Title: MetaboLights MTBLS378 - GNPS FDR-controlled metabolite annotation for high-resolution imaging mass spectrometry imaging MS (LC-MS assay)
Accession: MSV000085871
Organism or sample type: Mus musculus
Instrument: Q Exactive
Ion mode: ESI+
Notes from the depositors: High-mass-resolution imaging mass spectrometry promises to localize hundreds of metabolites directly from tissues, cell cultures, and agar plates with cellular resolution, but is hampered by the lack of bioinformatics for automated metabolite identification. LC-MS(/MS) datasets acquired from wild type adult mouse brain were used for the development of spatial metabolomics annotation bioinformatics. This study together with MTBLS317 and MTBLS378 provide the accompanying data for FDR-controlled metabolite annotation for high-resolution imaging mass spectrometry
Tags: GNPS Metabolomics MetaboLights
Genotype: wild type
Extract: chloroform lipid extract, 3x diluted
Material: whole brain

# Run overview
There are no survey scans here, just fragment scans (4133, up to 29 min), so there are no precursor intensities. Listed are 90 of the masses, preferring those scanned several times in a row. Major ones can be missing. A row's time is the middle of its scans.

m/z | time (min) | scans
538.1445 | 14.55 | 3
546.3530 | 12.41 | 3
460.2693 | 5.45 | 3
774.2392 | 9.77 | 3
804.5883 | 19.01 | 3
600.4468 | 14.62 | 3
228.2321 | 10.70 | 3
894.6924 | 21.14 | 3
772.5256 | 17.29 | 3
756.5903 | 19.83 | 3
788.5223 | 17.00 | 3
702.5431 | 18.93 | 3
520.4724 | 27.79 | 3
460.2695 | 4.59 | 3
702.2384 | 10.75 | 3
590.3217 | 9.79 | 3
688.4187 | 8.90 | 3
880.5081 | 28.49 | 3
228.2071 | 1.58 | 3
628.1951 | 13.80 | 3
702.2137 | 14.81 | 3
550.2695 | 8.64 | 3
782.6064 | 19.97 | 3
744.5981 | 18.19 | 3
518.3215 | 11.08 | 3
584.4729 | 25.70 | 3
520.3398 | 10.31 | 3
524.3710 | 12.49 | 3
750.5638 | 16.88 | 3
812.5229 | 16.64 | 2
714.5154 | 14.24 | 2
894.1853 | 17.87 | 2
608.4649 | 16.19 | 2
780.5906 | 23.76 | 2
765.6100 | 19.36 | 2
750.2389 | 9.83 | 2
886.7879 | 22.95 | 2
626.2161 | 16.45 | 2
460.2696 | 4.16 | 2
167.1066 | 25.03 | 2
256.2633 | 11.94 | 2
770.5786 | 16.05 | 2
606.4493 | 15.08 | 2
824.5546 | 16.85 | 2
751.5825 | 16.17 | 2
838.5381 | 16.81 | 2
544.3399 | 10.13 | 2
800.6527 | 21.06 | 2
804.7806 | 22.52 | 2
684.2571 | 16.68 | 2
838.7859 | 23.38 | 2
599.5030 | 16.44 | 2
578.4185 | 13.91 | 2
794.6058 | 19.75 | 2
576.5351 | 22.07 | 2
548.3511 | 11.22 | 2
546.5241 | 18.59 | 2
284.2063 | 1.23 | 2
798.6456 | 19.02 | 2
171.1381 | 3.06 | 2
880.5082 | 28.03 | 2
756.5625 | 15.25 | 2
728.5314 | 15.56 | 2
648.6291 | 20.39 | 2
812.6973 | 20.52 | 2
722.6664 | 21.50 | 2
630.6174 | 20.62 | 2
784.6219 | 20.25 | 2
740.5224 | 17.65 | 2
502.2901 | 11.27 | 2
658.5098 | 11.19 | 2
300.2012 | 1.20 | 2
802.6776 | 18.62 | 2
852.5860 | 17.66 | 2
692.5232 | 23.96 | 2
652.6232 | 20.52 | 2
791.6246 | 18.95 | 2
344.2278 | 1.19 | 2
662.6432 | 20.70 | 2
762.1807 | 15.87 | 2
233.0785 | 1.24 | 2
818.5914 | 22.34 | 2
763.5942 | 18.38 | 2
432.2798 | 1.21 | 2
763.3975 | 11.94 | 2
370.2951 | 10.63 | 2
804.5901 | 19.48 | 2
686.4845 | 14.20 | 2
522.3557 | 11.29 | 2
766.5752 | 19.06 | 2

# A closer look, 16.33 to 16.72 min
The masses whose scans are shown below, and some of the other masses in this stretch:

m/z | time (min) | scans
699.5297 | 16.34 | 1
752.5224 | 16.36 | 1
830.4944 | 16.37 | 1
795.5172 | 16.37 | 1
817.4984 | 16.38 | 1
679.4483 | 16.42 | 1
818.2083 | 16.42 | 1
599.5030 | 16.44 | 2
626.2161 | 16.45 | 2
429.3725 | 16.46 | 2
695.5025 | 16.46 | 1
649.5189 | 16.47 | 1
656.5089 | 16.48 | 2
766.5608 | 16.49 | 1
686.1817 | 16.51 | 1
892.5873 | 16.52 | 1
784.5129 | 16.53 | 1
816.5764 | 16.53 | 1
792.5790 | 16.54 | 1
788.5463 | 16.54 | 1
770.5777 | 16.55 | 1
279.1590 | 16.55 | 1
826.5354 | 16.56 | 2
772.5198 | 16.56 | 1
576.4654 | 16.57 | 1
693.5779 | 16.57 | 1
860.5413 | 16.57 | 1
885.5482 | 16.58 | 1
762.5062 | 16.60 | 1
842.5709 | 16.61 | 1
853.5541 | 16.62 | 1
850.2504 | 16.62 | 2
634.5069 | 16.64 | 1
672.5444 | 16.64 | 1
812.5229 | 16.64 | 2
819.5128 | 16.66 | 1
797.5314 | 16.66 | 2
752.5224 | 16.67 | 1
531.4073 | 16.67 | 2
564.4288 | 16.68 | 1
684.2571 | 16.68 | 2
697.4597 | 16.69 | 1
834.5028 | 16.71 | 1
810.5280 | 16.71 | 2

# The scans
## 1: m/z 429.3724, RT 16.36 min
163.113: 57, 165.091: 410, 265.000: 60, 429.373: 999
The ion is C29H49O2+.
Peaks:
- 429.373 precursor
- 165.091 C10H13O2+
- 163.113 C11H15O+

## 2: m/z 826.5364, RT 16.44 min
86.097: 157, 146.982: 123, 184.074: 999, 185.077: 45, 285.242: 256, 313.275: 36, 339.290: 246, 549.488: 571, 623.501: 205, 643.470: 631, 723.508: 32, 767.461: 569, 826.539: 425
The ion is C46H78NNaO8P+. Likely class: Glycerophospholipids.
Peaks:
- 826.539 precursor
- 767.461 C43H69NaO8P+
- 549.488 C35H65O4+
- 339.290 C21H39O3+
- 285.242 C17H33O3+
- 146.982 C2H5NaO4P+
- 86.097 C5H12N+

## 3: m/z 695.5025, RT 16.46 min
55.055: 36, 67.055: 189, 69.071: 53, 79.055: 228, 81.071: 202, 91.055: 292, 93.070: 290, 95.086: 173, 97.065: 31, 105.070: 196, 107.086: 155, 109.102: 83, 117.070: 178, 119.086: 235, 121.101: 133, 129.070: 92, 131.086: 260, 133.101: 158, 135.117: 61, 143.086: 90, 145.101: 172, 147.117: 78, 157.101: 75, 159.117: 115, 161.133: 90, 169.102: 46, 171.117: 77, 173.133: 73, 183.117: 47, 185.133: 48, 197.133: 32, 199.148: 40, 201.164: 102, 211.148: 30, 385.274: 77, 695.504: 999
Ion formula probably C47H67O4+.
Peaks:
- 695.504 precursor
- 385.274 C25H37O3+
- 211.148 C16H19+
- 201.164 C15H21+
- 199.148 C15H19+
- 197.133 C15H17+
- 185.133 C14H17+
- 183.117 C14H15+
- 173.133 C13H17+
- 171.117 C13H15+
- 169.102 C13H13+
- 161.133 C12H17+
- 159.117 C12H15+
- 157.101 C12H13+
- 147.117 C11H15+
- 145.101 C11H13+
- 143.086 C11H11+
- 135.117 C10H15+
- 133.101 C10H13+
- 131.086 C10H11+
- 129.070 C10H9+
- 121.101 C9H13+
- 119.086 C9H11+
- 117.070 C9H9+
- 109.102 C8H13+
- 107.086 C8H11+
- 105.070 C8H9+
- 97.065 C6H9O+
- 95.086 C7H11+
- 93.070 C7H9+
- 91.055 C7H7+
- 81.071 C6H9+
- 79.055 C6H7+
- 69.071 C5H9+
- 67.055 C5H7+
- 55.055 C4H7+

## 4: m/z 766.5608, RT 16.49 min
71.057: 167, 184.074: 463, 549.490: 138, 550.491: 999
Ion formula probably C40H81NO10P+.

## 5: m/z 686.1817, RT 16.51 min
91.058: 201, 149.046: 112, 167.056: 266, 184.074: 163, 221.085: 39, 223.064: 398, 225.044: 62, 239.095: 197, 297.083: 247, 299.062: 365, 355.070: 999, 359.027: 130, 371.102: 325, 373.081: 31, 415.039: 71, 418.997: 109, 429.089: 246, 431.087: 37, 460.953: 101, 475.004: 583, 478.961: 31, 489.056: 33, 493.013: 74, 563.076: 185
Reads as siloxane background ion.

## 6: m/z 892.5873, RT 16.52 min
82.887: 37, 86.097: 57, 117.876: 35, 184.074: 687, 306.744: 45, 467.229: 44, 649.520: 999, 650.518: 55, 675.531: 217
The ion is best explained as C53H83NO8P+.
Peaks:
- 649.520 C43H69O4+
- 86.097 C5H12N+

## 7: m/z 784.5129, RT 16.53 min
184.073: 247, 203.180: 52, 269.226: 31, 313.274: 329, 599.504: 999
phosphatidylserine; PS 36:4; C42H74NO10P; [M+H]+.
Peaks:
- 599.504 C39H67O4+
- 313.274 C19H37O3+
- 203.180 C15H23+

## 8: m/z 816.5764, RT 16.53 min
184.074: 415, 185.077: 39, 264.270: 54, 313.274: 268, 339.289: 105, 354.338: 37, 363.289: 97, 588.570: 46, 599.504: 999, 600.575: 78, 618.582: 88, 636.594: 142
Ion formula probably C44H83NO10P+. The call may need more than this one scan.
Peaks:
- 636.594 C40H78NO4+
- 618.582 C40H76NO3+
- 599.504 C39H67O4+
- 588.570 C39H74NO2+
- 363.289 C23H39O3+
- 339.289 C21H39O3+
- 313.274 C19H37O3+
- 264.270 C18H34N+

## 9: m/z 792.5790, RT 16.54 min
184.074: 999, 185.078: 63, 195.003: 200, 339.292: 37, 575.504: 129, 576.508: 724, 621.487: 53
A weak lead: PS 36:0, C42H82NO10P, [M+H]+. This scan alone may not settle the call.
Peaks:
- 621.487 C34H70O7P+
- 575.504 C37H67O4+

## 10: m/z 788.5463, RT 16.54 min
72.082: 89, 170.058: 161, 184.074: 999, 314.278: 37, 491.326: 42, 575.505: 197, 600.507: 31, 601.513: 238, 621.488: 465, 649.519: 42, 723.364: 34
Ion formula probably C42H79NO10P+. This scan alone may not settle the call.
Peaks:
- 649.519 C36H74O7P+
- 575.505 C37H67O4+
- 170.058 C4H13NO4P+

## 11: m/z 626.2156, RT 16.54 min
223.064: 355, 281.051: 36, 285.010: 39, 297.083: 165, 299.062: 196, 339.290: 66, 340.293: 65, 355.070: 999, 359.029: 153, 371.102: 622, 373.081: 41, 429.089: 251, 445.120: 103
Reads as siloxane background ion.

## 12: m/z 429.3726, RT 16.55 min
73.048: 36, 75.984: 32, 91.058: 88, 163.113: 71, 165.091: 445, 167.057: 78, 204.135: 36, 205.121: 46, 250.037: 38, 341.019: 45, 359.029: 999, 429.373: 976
The ion is C29H49O2+. This scan alone may not settle the call.

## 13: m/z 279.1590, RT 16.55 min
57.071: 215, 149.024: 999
[M+H]+ of C16H22O4; a weak lead is Diisobutyl phthalate, CC(C)COC(=O)c1ccccc1C(=O)OCC(C)C or something close to it. Likely class: Benzene and substituted derivatives.
Peaks:
- 149.024 C8H5O3+
- 57.071 C4H9+

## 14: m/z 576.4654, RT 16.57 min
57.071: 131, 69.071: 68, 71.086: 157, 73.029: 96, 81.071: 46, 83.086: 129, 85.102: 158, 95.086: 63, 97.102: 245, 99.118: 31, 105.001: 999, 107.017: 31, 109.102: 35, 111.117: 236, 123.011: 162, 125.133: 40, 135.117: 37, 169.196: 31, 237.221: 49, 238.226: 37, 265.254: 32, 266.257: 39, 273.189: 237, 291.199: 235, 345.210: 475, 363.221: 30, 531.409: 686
Ion C32H66NO5S+, likely [M+NH4]+ of C32H62O5S; structure open. Likely class: Carboxylic acids and derivatives.
Peaks:
- 531.409 C30H59O5S+
- 291.199 C15H31O3S+
- 273.189 C15H29O2S+
- 237.221 C16H29O+
- 123.011 C3H7O3S+
- 111.117 C8H15+
- 105.001 C3H5O2S+
- 97.102 C7H13+
- 95.086 C7H11+
- 85.102 C6H13+
- 83.086 C6H11+
- 81.071 C6H9+
- 73.029 C3H5O2+
- 71.086 C5H11+
- 69.071 C5H9+
- 57.071 C4H9+

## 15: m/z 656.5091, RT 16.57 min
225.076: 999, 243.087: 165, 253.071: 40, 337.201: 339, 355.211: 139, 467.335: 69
Ion C37H70NO8+, likely [M+NH4]+ of C37H66O8; structure open.
Peaks:
- 355.211 C19H31O6+
- 337.201 C19H29O5+
- 243.087 C11H15O6+
- 225.076 C11H13O5+

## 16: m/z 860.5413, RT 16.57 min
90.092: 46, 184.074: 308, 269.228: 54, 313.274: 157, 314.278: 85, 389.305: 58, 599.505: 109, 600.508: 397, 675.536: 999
PS 42:8, C48H78NO10P, [M+H]+; phosphatidylserine by its class-specific fragments.
Peaks:
- 675.536 C45H71O4+
- 599.505 C39H67O4+
- 389.305 C25H41O3+
- 313.274 C19H37O3+
- 269.228 C20H29+
- 90.092 C4H12NO+

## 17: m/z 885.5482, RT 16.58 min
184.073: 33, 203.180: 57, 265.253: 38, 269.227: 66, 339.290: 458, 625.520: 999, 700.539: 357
Ion C47H82O13P+, likely [M+H]+ of C47H81O13P; structure open. Likely class: Glycerophospholipids.
Peaks:
- 339.290 C21H39O3+
- 269.227 C20H29+
- 203.180 C15H23+

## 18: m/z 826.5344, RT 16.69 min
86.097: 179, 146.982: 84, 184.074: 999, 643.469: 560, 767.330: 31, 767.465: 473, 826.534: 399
The ion is C46H78NNaO8P+. Likely class: Glycerophospholipids. This ion alone may not settle the call.
Peaks:
- 826.534 precursor
- 767.465 C43H69NaO8P+
- 146.982 C2H5NaO4P+
- 86.097 C5H12N+

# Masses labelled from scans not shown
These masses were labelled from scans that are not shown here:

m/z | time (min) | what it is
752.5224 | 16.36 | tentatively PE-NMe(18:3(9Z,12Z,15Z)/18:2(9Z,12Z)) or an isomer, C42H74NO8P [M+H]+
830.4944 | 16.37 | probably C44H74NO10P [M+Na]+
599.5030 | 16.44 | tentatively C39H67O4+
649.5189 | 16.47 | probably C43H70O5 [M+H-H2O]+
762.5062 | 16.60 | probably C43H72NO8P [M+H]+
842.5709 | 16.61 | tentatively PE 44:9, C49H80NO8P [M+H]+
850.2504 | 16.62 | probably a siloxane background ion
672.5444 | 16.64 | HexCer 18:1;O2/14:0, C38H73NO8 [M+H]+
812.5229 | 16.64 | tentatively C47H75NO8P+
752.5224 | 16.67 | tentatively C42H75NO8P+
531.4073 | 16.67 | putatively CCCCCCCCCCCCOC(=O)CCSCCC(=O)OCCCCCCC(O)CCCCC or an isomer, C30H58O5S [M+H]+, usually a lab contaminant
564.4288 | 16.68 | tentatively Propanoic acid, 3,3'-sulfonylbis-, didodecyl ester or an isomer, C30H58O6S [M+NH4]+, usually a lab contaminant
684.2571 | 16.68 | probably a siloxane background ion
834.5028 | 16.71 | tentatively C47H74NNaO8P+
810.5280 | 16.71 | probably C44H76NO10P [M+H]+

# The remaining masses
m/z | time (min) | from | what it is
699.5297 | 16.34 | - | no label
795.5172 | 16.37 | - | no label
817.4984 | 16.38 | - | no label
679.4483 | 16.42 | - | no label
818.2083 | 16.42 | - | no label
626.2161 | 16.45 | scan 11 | probably a siloxane background ion
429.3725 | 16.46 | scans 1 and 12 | C29H49O2+
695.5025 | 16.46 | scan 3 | tentatively C47H67O4+
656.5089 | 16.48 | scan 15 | probably C37H66O8 [M+NH4]+
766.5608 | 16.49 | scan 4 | tentatively C40H81NO10P+
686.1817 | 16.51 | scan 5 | probably a siloxane background ion
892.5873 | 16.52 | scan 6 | C53H83NO8P+
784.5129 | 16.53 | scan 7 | PS 36:4, C42H74NO10P [M+H]+
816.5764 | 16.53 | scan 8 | tentatively C44H83NO10P+
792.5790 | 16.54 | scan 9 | tentatively PS 36:0, C42H82NO10P [M+H]+
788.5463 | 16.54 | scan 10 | tentatively C42H79NO10P+
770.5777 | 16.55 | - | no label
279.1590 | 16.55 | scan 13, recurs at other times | tentatively Diisobutyl phthalate or an isomer, C16H22O4 [M+H]+, usually a lab contaminant (perhaps background, or a peak's tail)
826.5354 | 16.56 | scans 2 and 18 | C46H78NNaO8P+
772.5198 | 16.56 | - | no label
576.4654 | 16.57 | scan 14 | probably C32H62O5S [M+NH4]+
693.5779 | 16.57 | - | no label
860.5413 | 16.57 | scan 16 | PS 42:8, C48H78NO10P [M+H]+
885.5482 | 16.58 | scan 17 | probably C47H81O13P [M+H]+
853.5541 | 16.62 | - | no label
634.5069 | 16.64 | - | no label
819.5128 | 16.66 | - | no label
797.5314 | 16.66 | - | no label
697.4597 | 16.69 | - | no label